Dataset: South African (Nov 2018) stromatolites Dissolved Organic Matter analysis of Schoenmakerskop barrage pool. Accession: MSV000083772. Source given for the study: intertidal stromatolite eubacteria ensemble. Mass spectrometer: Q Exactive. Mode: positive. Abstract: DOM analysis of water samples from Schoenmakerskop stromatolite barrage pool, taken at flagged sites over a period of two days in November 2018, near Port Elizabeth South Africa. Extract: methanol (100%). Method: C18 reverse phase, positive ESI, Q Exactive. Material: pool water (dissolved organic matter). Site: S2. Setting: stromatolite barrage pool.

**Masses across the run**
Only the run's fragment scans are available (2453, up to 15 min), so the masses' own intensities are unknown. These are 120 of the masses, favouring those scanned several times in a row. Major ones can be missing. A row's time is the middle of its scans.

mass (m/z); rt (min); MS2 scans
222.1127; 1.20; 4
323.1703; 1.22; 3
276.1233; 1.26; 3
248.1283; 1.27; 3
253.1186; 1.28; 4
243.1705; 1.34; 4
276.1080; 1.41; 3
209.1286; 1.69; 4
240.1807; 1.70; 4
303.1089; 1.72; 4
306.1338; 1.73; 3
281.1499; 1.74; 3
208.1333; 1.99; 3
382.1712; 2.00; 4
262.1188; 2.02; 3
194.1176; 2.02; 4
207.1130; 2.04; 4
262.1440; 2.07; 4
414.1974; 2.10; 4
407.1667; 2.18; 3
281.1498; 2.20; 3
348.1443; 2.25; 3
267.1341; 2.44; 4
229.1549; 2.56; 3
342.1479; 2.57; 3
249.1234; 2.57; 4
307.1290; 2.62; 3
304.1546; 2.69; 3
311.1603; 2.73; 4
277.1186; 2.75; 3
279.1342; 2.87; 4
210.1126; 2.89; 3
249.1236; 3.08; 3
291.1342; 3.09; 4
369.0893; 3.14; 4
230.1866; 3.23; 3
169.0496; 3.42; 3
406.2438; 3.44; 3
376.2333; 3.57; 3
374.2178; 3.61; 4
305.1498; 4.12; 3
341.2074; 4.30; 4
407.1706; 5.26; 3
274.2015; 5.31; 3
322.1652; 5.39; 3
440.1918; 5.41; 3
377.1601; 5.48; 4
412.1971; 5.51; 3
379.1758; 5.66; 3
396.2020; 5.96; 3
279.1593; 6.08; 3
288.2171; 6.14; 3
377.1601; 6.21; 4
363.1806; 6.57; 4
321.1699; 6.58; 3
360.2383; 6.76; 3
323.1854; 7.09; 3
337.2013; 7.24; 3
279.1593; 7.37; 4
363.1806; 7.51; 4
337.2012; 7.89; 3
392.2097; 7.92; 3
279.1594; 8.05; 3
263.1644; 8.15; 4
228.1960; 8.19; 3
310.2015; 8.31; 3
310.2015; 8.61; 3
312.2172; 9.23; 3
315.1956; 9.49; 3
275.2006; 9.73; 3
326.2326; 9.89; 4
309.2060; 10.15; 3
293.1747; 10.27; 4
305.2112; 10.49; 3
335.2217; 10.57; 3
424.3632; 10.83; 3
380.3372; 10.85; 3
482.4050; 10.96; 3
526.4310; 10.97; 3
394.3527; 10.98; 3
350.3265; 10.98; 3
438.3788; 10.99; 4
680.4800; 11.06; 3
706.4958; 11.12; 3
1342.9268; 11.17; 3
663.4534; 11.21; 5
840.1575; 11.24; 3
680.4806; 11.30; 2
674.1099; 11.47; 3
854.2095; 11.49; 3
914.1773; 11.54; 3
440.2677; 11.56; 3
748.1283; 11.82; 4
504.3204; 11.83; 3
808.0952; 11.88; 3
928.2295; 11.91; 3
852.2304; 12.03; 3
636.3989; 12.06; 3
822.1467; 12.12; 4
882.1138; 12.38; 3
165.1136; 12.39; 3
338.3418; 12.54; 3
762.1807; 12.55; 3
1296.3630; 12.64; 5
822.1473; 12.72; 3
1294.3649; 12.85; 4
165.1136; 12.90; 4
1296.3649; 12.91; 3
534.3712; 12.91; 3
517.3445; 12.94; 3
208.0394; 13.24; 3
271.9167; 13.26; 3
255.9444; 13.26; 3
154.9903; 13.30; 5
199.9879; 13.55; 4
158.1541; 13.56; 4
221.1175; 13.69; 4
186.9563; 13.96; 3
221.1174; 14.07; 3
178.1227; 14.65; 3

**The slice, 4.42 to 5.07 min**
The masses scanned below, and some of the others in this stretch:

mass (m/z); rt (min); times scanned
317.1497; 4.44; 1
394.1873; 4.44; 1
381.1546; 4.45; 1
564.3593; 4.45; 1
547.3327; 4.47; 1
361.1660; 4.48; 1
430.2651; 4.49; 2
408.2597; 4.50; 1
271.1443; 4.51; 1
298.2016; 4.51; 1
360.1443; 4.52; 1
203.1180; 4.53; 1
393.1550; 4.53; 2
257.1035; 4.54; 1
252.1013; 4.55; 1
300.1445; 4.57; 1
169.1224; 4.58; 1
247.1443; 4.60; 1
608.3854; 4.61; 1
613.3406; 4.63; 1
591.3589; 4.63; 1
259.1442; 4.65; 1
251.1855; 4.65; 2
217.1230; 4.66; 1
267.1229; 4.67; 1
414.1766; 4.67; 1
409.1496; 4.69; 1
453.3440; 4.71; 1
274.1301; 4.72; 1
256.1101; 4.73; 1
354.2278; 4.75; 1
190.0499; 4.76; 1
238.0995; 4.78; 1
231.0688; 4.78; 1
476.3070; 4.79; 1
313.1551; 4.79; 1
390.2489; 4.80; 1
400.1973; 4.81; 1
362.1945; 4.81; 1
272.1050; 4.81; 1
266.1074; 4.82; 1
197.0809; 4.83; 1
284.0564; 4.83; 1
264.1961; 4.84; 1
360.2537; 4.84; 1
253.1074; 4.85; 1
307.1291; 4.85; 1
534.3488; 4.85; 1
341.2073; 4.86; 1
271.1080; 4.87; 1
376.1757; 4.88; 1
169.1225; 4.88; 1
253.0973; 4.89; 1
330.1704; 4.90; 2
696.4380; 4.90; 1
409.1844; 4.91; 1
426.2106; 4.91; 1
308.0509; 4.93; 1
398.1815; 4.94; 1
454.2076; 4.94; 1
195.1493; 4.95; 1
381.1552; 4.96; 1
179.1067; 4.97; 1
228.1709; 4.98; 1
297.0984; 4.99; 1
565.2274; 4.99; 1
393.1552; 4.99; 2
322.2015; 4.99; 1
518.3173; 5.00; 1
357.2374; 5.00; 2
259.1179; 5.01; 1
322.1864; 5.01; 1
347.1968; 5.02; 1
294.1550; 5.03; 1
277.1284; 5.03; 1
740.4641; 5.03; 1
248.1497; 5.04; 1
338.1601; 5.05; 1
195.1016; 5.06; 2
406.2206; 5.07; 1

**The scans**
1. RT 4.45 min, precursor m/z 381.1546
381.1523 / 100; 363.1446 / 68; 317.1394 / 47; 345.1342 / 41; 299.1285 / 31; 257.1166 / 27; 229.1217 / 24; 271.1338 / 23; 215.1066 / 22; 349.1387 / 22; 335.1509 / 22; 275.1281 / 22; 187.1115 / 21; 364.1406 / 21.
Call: Ion C19H25O8+, likely [M+H]+ of C19H24O8; structure open.
Peak assignments:
381.1523: C19H25O8+ (precursor)
363.1446: C19H23O7+ (H2O lost)
345.1342: C19H21O6+ (2 H2O lost)
317.1394: C18H21O5+ (CH2O2 + H2O lost)
299.1285: C18H19O4+
275.1281: C16H19O4+
271.1338: C17H19O3+
257.1166: C16H17O3+
229.1217: C15H17O2+
215.1066: C14H15O2+
187.1115: C13H15O+

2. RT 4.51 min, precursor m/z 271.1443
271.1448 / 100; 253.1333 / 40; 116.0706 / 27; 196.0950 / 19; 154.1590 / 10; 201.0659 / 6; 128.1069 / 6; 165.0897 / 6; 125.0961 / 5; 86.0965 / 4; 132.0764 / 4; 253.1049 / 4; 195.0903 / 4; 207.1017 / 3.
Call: Best ion formula, uncertain: C16H19N2O2+.
Peak assignments:
271.1448: C16H19N2O2+ (precursor)
253.1333: C16H17N2O+ (H2O lost)
201.0659: C11H9N2O2+ (C5H10 lost)
128.1069: C7H14NO+
125.0961: C8H13O+
116.0706: C5H10NO2+
86.0965: C5H12N+

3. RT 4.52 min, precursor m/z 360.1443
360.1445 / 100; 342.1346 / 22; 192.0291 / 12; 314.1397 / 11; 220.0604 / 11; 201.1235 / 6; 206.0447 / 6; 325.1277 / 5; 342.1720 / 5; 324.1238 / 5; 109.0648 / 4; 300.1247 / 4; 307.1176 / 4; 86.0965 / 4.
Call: Ion formula C19H22NO6+; adduct and structure open.
Peak assignments:
360.1445: C19H22NO6+ (precursor)
342.1346: C19H20NO5+ (H2O lost)
324.1238: C19H18NO4+ (2 H2O lost)
314.1397: C18H20NO4+ (CH2O2 lost)
307.1176: C16H19O6+ (C3H3N lost)
220.0604: C11H10NO4+
206.0447: C10H8NO4+
192.0291: C9H6NO4+
109.0648: C7H9O+
86.0965: C5H12N+

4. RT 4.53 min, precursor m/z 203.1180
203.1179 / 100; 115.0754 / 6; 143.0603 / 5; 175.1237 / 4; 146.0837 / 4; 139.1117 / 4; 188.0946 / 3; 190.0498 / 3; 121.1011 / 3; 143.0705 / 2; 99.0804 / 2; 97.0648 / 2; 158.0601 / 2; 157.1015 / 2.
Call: Best ion formula, uncertain: C12H15N2O+. A better scan would help confirm this.
Peak assignments:
203.1179: C12H15N2O+ (precursor)
188.0946: C11H12N2O+•
175.1237: C11H15N2+ (CO lost)
158.0601: C10H8NO+ (C2H7N lost)
146.0837: C9H10N2+•
143.0603: C9H7N2+ (C3H8O lost)
99.0804: C6H11O+
97.0648: C6H9O+

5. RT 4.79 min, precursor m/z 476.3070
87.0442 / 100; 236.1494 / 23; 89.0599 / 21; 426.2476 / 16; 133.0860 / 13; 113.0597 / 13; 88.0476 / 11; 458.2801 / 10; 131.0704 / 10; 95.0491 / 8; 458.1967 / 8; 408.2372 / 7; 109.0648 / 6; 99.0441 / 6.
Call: Best ion formula, uncertain: C20H46NO11+.
Peak assignments:
236.1494: C10H22NO5+
133.0860: C6H13O3+
131.0704: C6H11O3+
113.0597: C6H9O2+
109.0648: C7H9O+
99.0441: C5H7O2+
95.0491: C6H7O+
89.0599: C4H9O2+
87.0442: C4H7O2+

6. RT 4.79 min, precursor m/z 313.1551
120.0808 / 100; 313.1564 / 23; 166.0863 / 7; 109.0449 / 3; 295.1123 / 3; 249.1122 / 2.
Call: [M+H]+ of C18H20N2O3: Phe-Phe, NC(Cc1ccccc1)C(=O)NC(Cc1ccccc1)C(=O)O, or an isomer much like it.
Peak assignments:
313.1564: C18H21N2O3+ (precursor)
166.0863: C9H12NO2+
120.0808: C8H10N+

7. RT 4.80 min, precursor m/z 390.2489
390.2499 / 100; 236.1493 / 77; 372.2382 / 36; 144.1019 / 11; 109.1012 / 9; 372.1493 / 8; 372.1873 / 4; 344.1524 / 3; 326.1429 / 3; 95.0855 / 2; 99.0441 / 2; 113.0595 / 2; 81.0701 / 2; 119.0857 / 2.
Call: Best ion formula, uncertain: C19H36NO7+.
Peak assignments:
390.2499: C19H36NO7+ (precursor)
372.2382: C19H34NO6+ (H2O lost)
236.1493: C10H22NO5+
144.1019: C7H14NO2+
109.1012: C8H13+

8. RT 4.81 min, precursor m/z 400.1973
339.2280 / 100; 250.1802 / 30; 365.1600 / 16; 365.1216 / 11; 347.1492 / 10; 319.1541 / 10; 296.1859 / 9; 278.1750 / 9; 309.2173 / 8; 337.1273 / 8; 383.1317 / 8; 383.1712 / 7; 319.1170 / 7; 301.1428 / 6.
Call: Ion formula C19H30NO8+; adduct and structure open.

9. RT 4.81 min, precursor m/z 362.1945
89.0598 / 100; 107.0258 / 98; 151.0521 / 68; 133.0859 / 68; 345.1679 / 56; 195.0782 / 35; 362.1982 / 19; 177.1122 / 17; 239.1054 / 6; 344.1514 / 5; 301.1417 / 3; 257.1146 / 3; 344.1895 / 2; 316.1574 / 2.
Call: Tentatively OCCOCCOCCOCCOCCOCCOCCCl (C14H29ClO7, [M+NH4]+).
Chance of each structure for C14H29ClO7 [M+NH4]+:
OCCOCCOCCOCCOCCOCCOCCCl, p=0.63
not listed, p=0.37
Peak assignments:
362.1982: C14H33ClNO7+ (precursor)
345.1679: C14H30ClO7+ (NH3 lost)
195.0782: C8H16ClO3+
177.1122: C8H17O4+
151.0521: C6H12ClO2+
133.0859: C6H13O3+
107.0258: C4H8ClO+
89.0598: C4H9O2+

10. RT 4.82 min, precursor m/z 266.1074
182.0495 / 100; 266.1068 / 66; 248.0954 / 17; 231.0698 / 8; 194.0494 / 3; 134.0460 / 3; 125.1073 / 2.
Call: [M+H]+ of C11H15N5OS, probably CSc1nc(NCC=C(C)CO)c2[nH]cnc2n1.
Chance of each structure for C11H15N5OS [M+H]+:
CSc1nc(NCC=C(C)CO)c2[nH]cnc2n1, p=0.80
not listed, p=0.20
Peak assignments:
266.1068: C11H16N5OS+ (precursor)
231.0698: C11H11N4S+ (H2O + NH3 lost)
182.0495: C6H8N5S+ (C5H8O lost)

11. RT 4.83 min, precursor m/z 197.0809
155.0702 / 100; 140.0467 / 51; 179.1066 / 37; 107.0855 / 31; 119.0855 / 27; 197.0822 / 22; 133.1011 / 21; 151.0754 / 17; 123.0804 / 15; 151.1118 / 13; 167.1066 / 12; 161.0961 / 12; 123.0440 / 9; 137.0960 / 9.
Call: Ion C10H13O4+, likely [M+H]+ of C10H12O4; structure open.
Chance of each structure for C10H12O4 [M+H]+:
3',5'-Dimethoxy-4'-hydroxyacetophenone, COc1cc(C(C)=O)cc(OC)c1O, p=0.15
1-(3-hydroxy-4,5-dimethoxyphenyl)ethanone, COc1cc(C(C)=O)cc(O)c1OC, p=0.04
not listed, p=0.81
Peak assignments:
197.0822: C10H13O4+ (precursor)
155.0702: C8H11O3+ (C2H2O lost)
151.0754: C9H11O2+ (CH2O2 lost)
140.0467: C7H8O3+•
123.0804: C8H11O+ (C2H2O3 lost)
123.0440: C7H7O2+ (C3H6O2 lost)
119.0855: C9H11+ (CH2O4 lost)
107.0855: C8H11+ (C2H2O4 lost)

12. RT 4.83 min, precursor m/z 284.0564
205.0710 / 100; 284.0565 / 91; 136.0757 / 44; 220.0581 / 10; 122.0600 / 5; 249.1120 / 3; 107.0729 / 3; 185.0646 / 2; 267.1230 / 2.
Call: Tentatively Cc1c(OCC(F)(F)F)ccnc1CS(C)(=O)=O (C10H12F3NO3S, [M+H]+). Class: Pyridines and derivatives.
Chance of each structure for C10H12F3NO3S [M+H]+:
Cc1c(OCC(F)(F)F)ccnc1CS(C)(=O)=O, p=0.56
Cc1c(OCC(F)(F)F)ccnc1CS(=O)CO, p=0.08
not listed, p=0.36
Peak assignments:
284.0565: C10H13F3NO3S+ (precursor)
220.0581: C9H9F3NO2+ (CH4OS lost)
205.0710: C9H10F3NO+•
136.0757: C8H10NO+
122.0600: C7H8NO+

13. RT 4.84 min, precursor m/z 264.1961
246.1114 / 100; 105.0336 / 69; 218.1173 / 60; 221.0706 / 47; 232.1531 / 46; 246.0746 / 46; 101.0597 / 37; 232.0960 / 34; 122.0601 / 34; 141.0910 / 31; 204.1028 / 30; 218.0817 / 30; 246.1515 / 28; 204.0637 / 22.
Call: Low-mass fragments fit 141.0910 C8H13O2+, 122.0601 C7H8NO+, 101.0597 C5H9O2+.

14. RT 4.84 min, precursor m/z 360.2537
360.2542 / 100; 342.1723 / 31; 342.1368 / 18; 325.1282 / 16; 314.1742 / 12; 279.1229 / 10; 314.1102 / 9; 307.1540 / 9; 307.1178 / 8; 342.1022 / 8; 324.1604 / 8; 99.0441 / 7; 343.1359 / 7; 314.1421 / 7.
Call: Low-mass fragments fit 99.0441 C5H7O2+.

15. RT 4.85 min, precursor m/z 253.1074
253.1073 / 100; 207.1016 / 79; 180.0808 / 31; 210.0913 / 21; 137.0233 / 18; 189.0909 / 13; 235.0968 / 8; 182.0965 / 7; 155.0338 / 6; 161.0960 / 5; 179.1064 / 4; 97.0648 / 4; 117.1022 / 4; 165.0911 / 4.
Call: Ion C13H17O5+, likely [M+H]+ of C13H16O5; structure open.
Peak assignments:
253.1073: C13H17O5+ (precursor)
235.0968: C13H15O4+ (H2O lost)
207.1016: C12H15O3+ (CH2O2 lost)
189.0909: C12H13O2+ (CH2O2 + H2O lost)
179.1064: C11H15O2+ (C2H2O3 lost)
165.0911: C10H13O2+ (C3H4O3 lost)
161.0960: C11H13O+ (C2H4O4 lost)
155.0338: C7H7O4+ (C6H10O lost)
137.0233: C7H5O3+
97.0648: C6H9O+

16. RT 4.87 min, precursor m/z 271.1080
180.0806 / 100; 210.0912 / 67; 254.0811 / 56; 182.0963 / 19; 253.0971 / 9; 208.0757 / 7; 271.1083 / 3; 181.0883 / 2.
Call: Putatively 10,11-Dihydro-10,11-dihydroxycarbamazepine (C15H14N2O3, [M+H]+): NC(=O)N1c2ccccc2C(O)C(O)c2ccccc21.
Peak assignments:
271.1083: C15H15N2O3+ (precursor)
254.0811: C15H12NO3+ (NH3 lost)
253.0971: C15H13N2O2+ (H2O lost)
210.0912: C14H12NO+ (CH3NO2 lost)
208.0757: C14H10NO+ (CH5NO2 lost)
182.0963: C13H12N+ (C2H3NO3 lost)
180.0806: C13H10N+ (C2H5NO3 lost)

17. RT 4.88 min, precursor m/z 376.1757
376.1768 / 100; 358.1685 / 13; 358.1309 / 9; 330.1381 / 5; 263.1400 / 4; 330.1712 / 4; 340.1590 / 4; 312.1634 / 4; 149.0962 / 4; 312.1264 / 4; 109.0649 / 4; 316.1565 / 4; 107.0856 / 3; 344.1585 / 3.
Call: Best ion formula, uncertain: C20H26NO6+. This ion alone may not settle the call.
Peak assignments:
376.1768: C20H26NO6+ (precursor)
149.0962: C10H13O+
109.0649: C7H9O+
107.0856: C8H11+

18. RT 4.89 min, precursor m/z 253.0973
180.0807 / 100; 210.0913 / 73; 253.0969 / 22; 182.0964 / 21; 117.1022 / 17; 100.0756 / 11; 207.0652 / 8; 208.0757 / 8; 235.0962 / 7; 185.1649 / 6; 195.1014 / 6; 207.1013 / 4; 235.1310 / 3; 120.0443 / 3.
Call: Appears at about the same time as scan 16, and together they fit one molecule, C15H14N2O3, as [M+H]+ there and [M+H-H2O]+ here. Without that clue: Tentatively Oxcarbazepine, NC(=O)N1c2ccccc2CC(=O)c2ccccc21 (C15H12N2O2, [M+H]+).
Chance of each structure for C15H12N2O2 [M+H]+:
Oxcarbazepine, NC(=O)N1c2ccccc2CC(=O)c2ccccc21, p=0.58
Carbamazepine-10,11-epoxide, NC(=O)N1c2ccccc2C2OC2c2ccccc21, p=0.19
not listed, p=0.23
Peak assignments:
253.0969: C15H13N2O2+ (precursor)
210.0913: C14H12NO+ (HNCO lost)
208.0757: C14H10NO+ (CH3NO lost)
182.0964: C13H12N+ (C2HNO2 lost)
180.0807: C13H10N+ (C2H3NO2 lost)

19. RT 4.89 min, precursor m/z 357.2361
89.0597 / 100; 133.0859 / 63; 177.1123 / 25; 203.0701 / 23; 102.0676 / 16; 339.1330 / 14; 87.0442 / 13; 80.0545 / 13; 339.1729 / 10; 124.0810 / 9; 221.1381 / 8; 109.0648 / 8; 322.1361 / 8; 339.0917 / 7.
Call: Low-mass fragments fit 133.0859 C6H13O3+, 109.0648 C7H9O+, 89.0597 C4H9O2+, 87.0442 C4H7O2+.

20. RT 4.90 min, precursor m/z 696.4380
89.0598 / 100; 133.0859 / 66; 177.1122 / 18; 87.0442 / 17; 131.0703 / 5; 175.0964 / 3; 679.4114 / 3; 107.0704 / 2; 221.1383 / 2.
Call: [M+NH4]+ of C30H62O16, probably HO-PEG15-OH, OCCOCCOCCOCCOCCOCCOCCOCCOCCOCCOCCOCCOCCOCCOCCO.
Chance of each structure for C30H62O16 [M+NH4]+:
HO-PEG15-OH, OCCOCCOCCOCCOCCOCCOCCOCCOCCOCCOCCOCCOCCOCCOCCO, p=0.89
not listed, p=0.11
Peak assignments:
177.1122: C8H17O4+
133.0859: C6H13O3+
131.0703: C6H11O3+
89.0598: C4H9O2+
87.0442: C4H7O2+

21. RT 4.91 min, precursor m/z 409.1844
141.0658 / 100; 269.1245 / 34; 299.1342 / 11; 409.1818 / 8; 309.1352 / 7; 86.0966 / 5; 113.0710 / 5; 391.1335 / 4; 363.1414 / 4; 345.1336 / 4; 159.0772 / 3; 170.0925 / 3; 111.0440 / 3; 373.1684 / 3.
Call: Low-mass fragments fit 141.0658 C6H9N2O2+, 113.0710 C5H9N2O+, 86.0966 C5H12N+.

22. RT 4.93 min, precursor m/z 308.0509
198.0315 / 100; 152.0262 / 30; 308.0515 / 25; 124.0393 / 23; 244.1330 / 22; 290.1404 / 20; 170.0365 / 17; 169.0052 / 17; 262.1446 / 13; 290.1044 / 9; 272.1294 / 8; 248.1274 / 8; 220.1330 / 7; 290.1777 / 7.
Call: [M+H]+ of C15H14ClNO2S, probably Clopidogrel carboxylic acid, O=C(O)C(c1ccccc1Cl)N1CCc2sccc2C1.
Chance of each structure for C15H14ClNO2S [M+H]+:
Clopidogrel carboxylic acid, O=C(O)C(c1ccccc1Cl)N1CCc2sccc2C1, p=0.82
not listed, p=0.18
Peak assignments:
308.0515: C15H15ClNO2S+ (precursor)
198.0315: C9H9ClNO2+
170.0365: C8H9ClNO+
169.0052: C8H6ClO2+
152.0262: C8H7ClN+
124.0393: C6H6NO2+

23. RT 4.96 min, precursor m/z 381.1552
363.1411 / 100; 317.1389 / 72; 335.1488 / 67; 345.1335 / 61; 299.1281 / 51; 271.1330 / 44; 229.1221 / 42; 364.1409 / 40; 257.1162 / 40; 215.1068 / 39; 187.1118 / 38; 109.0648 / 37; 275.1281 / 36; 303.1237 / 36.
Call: Losses from the precursor: 2 H2O to 345.1335, CH2O2 to 335.1488, CH2O2 + H2O to 317.1389. Low-mass fragments fit 109.0648 C7H9O+.

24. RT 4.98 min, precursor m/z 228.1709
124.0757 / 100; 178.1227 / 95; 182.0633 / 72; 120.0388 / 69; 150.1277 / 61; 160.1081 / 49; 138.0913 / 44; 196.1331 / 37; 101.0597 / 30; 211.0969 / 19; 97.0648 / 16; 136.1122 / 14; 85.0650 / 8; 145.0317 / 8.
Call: Ion C11H22N3O2+, likely [M+H]+ of C11H21N3O2; structure open. A better scan would help confirm this.
Chance of each structure for C11H21N3O2 [M+H]+:
COC(=O)CCCN(CC=C(C)C)C(=N)N (in silico), p=0.12
not listed, p=0.88
Peak assignments:
160.1081: C6H14N3O2+ (C5H8 lost)
150.1277: C10H16N+ (CH6N2O2 lost)
138.0913: C8H12NO+ (C3H10N2O lost)
136.1122: C9H14N+ (C2H8N2O2 lost)
124.0757: C7H10NO+
101.0597: C5H9O2+
97.0648: C6H9O+
85.0650: C5H9O+

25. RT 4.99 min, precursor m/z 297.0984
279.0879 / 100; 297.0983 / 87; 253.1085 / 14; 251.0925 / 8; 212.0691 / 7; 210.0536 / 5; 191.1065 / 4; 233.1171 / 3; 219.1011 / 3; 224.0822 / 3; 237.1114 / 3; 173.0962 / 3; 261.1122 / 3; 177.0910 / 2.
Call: Tentatively 4-Carboxynevirapine, O=C1Nc2c(C(=O)O)ccnc2N(C2CC2)c2ncccc21 (C15H12N4O3, [M+H]+).
Chance of each structure for C15H12N4O3 [M+H]+:
4-Carboxynevirapine, O=C1Nc2c(C(=O)O)ccnc2N(C2CC2)c2ncccc21, p=0.57
not listed, p=0.43
Peak assignments:
297.0983: C15H13N4O3+ (precursor)
279.0879: C15H11N4O2+ (H2O lost)
253.1085: C14H13N4O+ (CO2 lost)
251.0925: C14H11N4O+ (CH2O2 lost)

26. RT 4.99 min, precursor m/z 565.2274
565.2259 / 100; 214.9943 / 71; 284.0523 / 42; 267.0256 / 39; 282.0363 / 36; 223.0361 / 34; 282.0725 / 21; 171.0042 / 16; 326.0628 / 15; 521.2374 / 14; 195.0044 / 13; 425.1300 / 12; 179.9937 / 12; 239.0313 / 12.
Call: Best ion formula, uncertain: C25H37N6O5S2+.
Peak assignments:
565.2259: C25H37N6O5S2+ (precursor)
521.2374: C24H37N6O3S2+ (CO2 lost)
425.1300: C18H25N4O4S2+
326.0628: C13H16N3O3S2+
282.0725: C12H16N3OS2+

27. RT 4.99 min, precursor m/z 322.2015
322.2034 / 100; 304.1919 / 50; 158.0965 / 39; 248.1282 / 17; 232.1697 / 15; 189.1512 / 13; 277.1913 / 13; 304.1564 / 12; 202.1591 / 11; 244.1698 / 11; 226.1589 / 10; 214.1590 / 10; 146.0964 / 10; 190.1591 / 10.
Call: Losses from the precursor: H2O to 304.1919, C5H8O4 to 190.1591. Low-mass fragments fit 158.0965 C11H12N+, 146.0964 C10H12N+.

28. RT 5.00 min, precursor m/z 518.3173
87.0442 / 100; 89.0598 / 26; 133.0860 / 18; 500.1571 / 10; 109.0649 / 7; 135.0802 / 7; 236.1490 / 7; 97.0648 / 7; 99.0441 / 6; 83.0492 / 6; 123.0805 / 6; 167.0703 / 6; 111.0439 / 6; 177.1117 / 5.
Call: Ion C22H48NO12+, likely [M+NH4]+ of C22H44O12; structure open. A better scan would help confirm this.
Chance of each structure for C22H44O12 [M+NH4]+:
CC(=O)OCCOCCOCCOCCOCCOCCOCCOCCOCCOCCO (in silico), p=0.17
COC(=O)CCOCCOCCOCCOCCOCCOCCOCCOCCOCCO, p=0.03
not listed, p=0.80
Peak assignments:
236.1490: C10H22NO5+
177.1117: C8H17O4+
167.0703: C9H11O3+
135.0802: C9H11O+
133.0860: C6H13O3+
123.0805: C8H11O+
111.0439: C6H7O2+
109.0649: C7H9O+
99.0441: C5H7O2+
97.0648: C6H9O+
89.0598: C4H9O2+
87.0442: C4H7O2+
83.0492: C5H7O+

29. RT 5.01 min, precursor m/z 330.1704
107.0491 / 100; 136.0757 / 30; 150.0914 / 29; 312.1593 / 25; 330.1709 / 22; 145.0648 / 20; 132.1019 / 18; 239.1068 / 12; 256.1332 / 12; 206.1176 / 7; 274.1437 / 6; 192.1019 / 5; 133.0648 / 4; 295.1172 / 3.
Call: Ion C19H24NO4+, likely [M+H]+ of C19H23NO4; structure open.
Chance of each structure for C19H23NO4 [M+H]+:
CCC(=O)NC(Cc1ccc(O)cc1)C(O)Cc1ccc(O)cc1 (in silico), p=0.10
not listed, p=0.90
Peak assignments:
330.1709: C19H24NO4+ (precursor)
312.1593: C19H22NO3+ (H2O lost)
274.1437: C16H20NO3+ (C3H4O lost)
256.1332: C16H18NO2+ (C3H6O2 lost)
239.1068: C16H15O2+ (C3H9NO2 lost)
206.1176: C12H16NO2+
192.1019: C11H14NO2+
150.0914: C9H12NO+
145.0648: C10H9O+
136.0757: C8H10NO+
133.0648: C9H9O+
132.1019: C6H14NO2+
107.0491: C7H7O+

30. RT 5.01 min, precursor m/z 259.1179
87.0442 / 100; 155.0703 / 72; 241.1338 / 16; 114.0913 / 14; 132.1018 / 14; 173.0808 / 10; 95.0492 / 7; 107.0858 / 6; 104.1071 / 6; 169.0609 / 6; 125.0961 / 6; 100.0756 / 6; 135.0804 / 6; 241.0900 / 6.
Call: Best ion formula, uncertain: C12H19O6+.
Chance of each structure for C12H18O6 [M+H]+:
4,8,12-trimethyl-1,5,9-trioxacyclododecane-2,6,10-trione, CC1CC(=O)OC(C)CC(=O)OC(C)CC(=O)O1, p=0.10
CC(=O)C1(C)CC2(O)OC(C)(C(C)=O)OC2(C)O1, p=0.09
not listed, p=0.81
Peak assignments:
173.0808: C8H13O4+ (C4H6O2 lost)
155.0703: C8H11O3+
135.0804: C9H11O+
125.0961: C8H13O+
107.0858: C8H11+
95.0492: C6H7O+
87.0442: C4H7O2+

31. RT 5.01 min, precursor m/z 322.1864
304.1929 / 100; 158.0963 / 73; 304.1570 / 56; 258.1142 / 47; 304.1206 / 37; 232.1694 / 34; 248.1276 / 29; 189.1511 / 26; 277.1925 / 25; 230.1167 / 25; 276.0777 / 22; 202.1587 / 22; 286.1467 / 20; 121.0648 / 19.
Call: Low-mass fragments fit 121.0648 C8H9O+.

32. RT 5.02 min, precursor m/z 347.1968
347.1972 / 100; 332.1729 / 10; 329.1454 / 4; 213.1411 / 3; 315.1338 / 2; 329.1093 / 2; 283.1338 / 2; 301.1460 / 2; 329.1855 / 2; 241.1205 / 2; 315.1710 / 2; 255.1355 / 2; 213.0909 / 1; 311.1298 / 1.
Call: Best ion formula, uncertain: C19H27N2O4+.
Peak assignments:
347.1972: C19H27N2O4+ (precursor)
332.1729: C18H24N2O4+•
329.1855: C19H25N2O3+ (H2O lost)
315.1710: C18H23N2O3+ (CH4O lost)
283.1338: C18H19O3+
213.0909: C14H13O2+

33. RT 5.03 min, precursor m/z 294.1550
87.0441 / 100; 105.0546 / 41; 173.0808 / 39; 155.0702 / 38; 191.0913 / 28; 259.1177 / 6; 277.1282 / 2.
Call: Ion formula C12H24NO7+; adduct and structure open. Class: Carboxylic acids and derivatives.
Peak assignments:
259.1177: C12H19O6+ (H2O + NH3 lost)
191.0913: C8H15O5+
173.0808: C8H13O4+
155.0702: C8H11O3+
105.0546: C4H9O3+
87.0441: C4H7O2+

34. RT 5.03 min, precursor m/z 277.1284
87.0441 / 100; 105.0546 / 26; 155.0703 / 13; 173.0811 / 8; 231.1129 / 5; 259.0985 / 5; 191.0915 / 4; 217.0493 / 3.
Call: Tentatively 3R-[3R-(3R-Hydroxybutyryloxy)-butyryloxy)buteric acid, CC(O)CC(=O)OC(C)CC(=O)OC(C)CC(=O)O (C12H20O7, [M+H]+).
Chance of each structure for C12H20O7 [M+H]+:
3R-[3R-(3R-Hydroxybutyryloxy)-butyryloxy)buteric acid, CC(O)CC(=O)OC(C)CC(=O)OC(C)CC(=O)O, p=0.54
not listed, p=0.46
Peak assignments:
173.0811: C8H13O4+
155.0703: C8H11O3+
105.0546: C4H9O3+
87.0441: C4H7O2+

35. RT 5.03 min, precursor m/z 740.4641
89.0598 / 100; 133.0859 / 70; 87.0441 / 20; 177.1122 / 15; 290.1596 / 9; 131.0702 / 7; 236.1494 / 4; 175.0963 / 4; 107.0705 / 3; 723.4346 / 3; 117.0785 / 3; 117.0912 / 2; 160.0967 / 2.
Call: [M+NH4]+ of C32H66O17, probably HO-PEG16-OH, OCCOCCOCCOCCOCCOCCOCCOCCOCCOCCOCCOCCOCCOCCOCCOCCO. Class: Organooxygen compounds.
Chance of each structure for C32H66O17 [M+NH4]+:
HO-PEG16-OH, OCCOCCOCCOCCOCCOCCOCCOCCOCCOCCOCCOCCOCCOCCOCCOCCO, p=0.82
not listed, p=0.18
Peak assignments:
290.1596: C13H24NO6+
236.1494: C10H22NO5+
177.1122: C8H17O4+
175.0963: C8H15O4+
133.0859: C6H13O3+
131.0702: C6H11O3+
89.0598: C4H9O2+
87.0441: C4H7O2+

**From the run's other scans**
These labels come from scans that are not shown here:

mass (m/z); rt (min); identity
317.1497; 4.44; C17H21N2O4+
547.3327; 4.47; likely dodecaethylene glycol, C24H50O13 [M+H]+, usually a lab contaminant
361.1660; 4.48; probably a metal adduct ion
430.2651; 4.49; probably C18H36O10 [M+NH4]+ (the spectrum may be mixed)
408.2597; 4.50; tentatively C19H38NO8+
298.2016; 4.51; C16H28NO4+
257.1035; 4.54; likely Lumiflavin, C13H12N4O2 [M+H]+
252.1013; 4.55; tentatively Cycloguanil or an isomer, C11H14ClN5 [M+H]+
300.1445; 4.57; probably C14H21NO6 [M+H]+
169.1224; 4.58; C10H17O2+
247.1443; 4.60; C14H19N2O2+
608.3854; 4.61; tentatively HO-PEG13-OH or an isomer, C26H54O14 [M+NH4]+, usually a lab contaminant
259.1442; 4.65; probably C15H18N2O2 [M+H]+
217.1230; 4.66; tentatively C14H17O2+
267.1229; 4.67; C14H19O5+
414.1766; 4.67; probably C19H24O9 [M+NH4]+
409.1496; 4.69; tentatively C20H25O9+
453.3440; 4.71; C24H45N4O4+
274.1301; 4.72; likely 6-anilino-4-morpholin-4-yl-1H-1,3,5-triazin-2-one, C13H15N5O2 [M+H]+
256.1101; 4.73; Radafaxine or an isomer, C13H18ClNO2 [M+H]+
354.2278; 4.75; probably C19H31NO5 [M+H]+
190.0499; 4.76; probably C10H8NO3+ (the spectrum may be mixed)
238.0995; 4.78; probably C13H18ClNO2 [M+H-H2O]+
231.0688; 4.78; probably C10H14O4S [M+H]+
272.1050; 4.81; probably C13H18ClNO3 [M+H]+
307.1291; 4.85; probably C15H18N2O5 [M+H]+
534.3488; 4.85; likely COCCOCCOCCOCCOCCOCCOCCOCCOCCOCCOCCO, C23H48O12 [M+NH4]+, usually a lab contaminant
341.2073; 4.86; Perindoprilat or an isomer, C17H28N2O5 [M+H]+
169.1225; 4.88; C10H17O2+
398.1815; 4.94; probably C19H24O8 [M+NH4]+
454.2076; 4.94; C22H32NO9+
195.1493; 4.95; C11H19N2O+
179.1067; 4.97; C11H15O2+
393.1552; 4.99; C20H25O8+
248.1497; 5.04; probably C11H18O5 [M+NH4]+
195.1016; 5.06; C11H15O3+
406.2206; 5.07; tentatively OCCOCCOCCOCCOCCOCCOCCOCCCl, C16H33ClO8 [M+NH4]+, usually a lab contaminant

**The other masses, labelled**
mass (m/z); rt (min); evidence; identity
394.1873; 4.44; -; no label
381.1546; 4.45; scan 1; probably C19H24O8 [M+H]+
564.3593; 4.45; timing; probably [M+NH4]+ of the molecule that gives 547.3327 (likely dodecaethylene glycol), usually a lab contaminant
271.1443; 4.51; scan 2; tentatively C16H19N2O2+
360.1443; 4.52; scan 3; C19H22NO6+
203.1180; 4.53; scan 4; tentatively C12H15N2O+
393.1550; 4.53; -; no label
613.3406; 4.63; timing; probably [M+Na]+ of the molecule that gives 608.3854 (tentatively HO-PEG13-OH or an isomer), usually a lab contaminant
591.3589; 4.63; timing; probably [M+H]+ of the molecule that gives 608.3854 (tentatively HO-PEG13-OH or an isomer), usually a lab contaminant
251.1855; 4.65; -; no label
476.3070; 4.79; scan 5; tentatively C20H46NO11+, in a PEG-type series, so probably a contaminant
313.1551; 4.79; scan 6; Phe-Phe or an isomer, C18H20N2O3 [M+H]+
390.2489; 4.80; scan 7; tentatively C19H36NO7+
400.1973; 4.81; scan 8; probably C19H30NO8+
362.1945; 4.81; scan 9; tentatively OCCOCCOCCOCCOCCOCCOCCCl, C14H29ClO7 [M+NH4]+, usually a lab contaminant
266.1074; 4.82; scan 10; likely CSc1nc(NCC=C(C)CO)c2[nH]cnc2n1, C11H15N5OS [M+H]+
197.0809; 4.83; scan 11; probably C10H12O4 [M+H]+
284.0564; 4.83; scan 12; tentatively Cc1c(OCC(F)(F)F)ccnc1CS(C)(=O)=O, C10H12F3NO3S [M+H]+
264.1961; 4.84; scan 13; no label
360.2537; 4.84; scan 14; no label
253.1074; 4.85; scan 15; probably C13H16O5 [M+H]+
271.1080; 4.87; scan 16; putatively 10,11-Dihydro-10,11-dihydroxycarbamazepine, C15H14N2O3 [M+H]+
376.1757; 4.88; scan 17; tentatively C20H26NO6+
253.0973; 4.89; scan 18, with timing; tentatively Oxcarbazepine, C15H12N2O2 [M+H]+, though it may just be [M+H-H2O]+ of the molecule that gives 271.1080 (putatively 10,11-Dihydro-10,11-dihydroxycarbamazepine)
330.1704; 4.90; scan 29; probably C19H23NO4 [M+H]+
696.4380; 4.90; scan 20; likely HO-PEG15-OH, C30H62O16 [M+NH4]+, usually a lab contaminant
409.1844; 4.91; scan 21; no label
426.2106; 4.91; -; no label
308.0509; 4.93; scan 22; likely Clopidogrel carboxylic acid, C15H14ClNO2S [M+H]+
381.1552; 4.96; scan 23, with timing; probably [M+H]+ of the molecule that gives 398.1815 (C19H24O8)
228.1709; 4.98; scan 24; probably C11H21N3O2 [M+H]+
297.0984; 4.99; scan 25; tentatively 4-Carboxynevirapine, C15H12N4O3 [M+H]+
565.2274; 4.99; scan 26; tentatively C25H37N6O5S2+
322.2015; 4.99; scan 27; no label
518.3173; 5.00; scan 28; probably C22H44O12 [M+NH4]+
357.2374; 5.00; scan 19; no label
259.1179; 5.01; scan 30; tentatively C12H19O6+
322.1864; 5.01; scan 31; no label
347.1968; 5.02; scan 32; tentatively C19H27N2O4+
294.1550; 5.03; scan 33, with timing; probably [M+NH4]+ of the molecule that gives 277.1284 (C12H20O7)
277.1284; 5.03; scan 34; tentatively 3R-[3R-(3R-Hydroxybutyryloxy)-butyryloxy)buteric acid, C12H20O7 [M+H]+
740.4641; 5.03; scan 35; likely HO-PEG16-OH, C32H66O17 [M+NH4]+, usually a lab contaminant
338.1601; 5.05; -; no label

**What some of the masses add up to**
- At 4.47 min, 2 masses probably come from one molecule, likely dodecaethylene glycol (C24H50O13), usually a lab contaminant: 547.3327 [M+H]+ and 564.3593 [M+NH4]+.
- At 4.61 min, 3 masses probably come from one molecule, tentatively HO-PEG13-OH or an isomer (C26H54O14), usually a lab contaminant: 608.3854 [M+NH4]+, 591.3589 [M+H]+ and 613.3406 [M+Na]+.
- At 4.94 min, 2 masses probably come from one molecule, C19H24O8: 398.1815 [M+NH4]+ and 381.1552 [M+H]+.
- At 5.03 min, 2 masses probably come from one molecule, tentatively 3R-[3R-(3R-Hydroxybutyryloxy)-butyryloxy)buteric acid (C12H20O7): 277.1284 [M+H]+ and 294.1550 [M+NH4]+.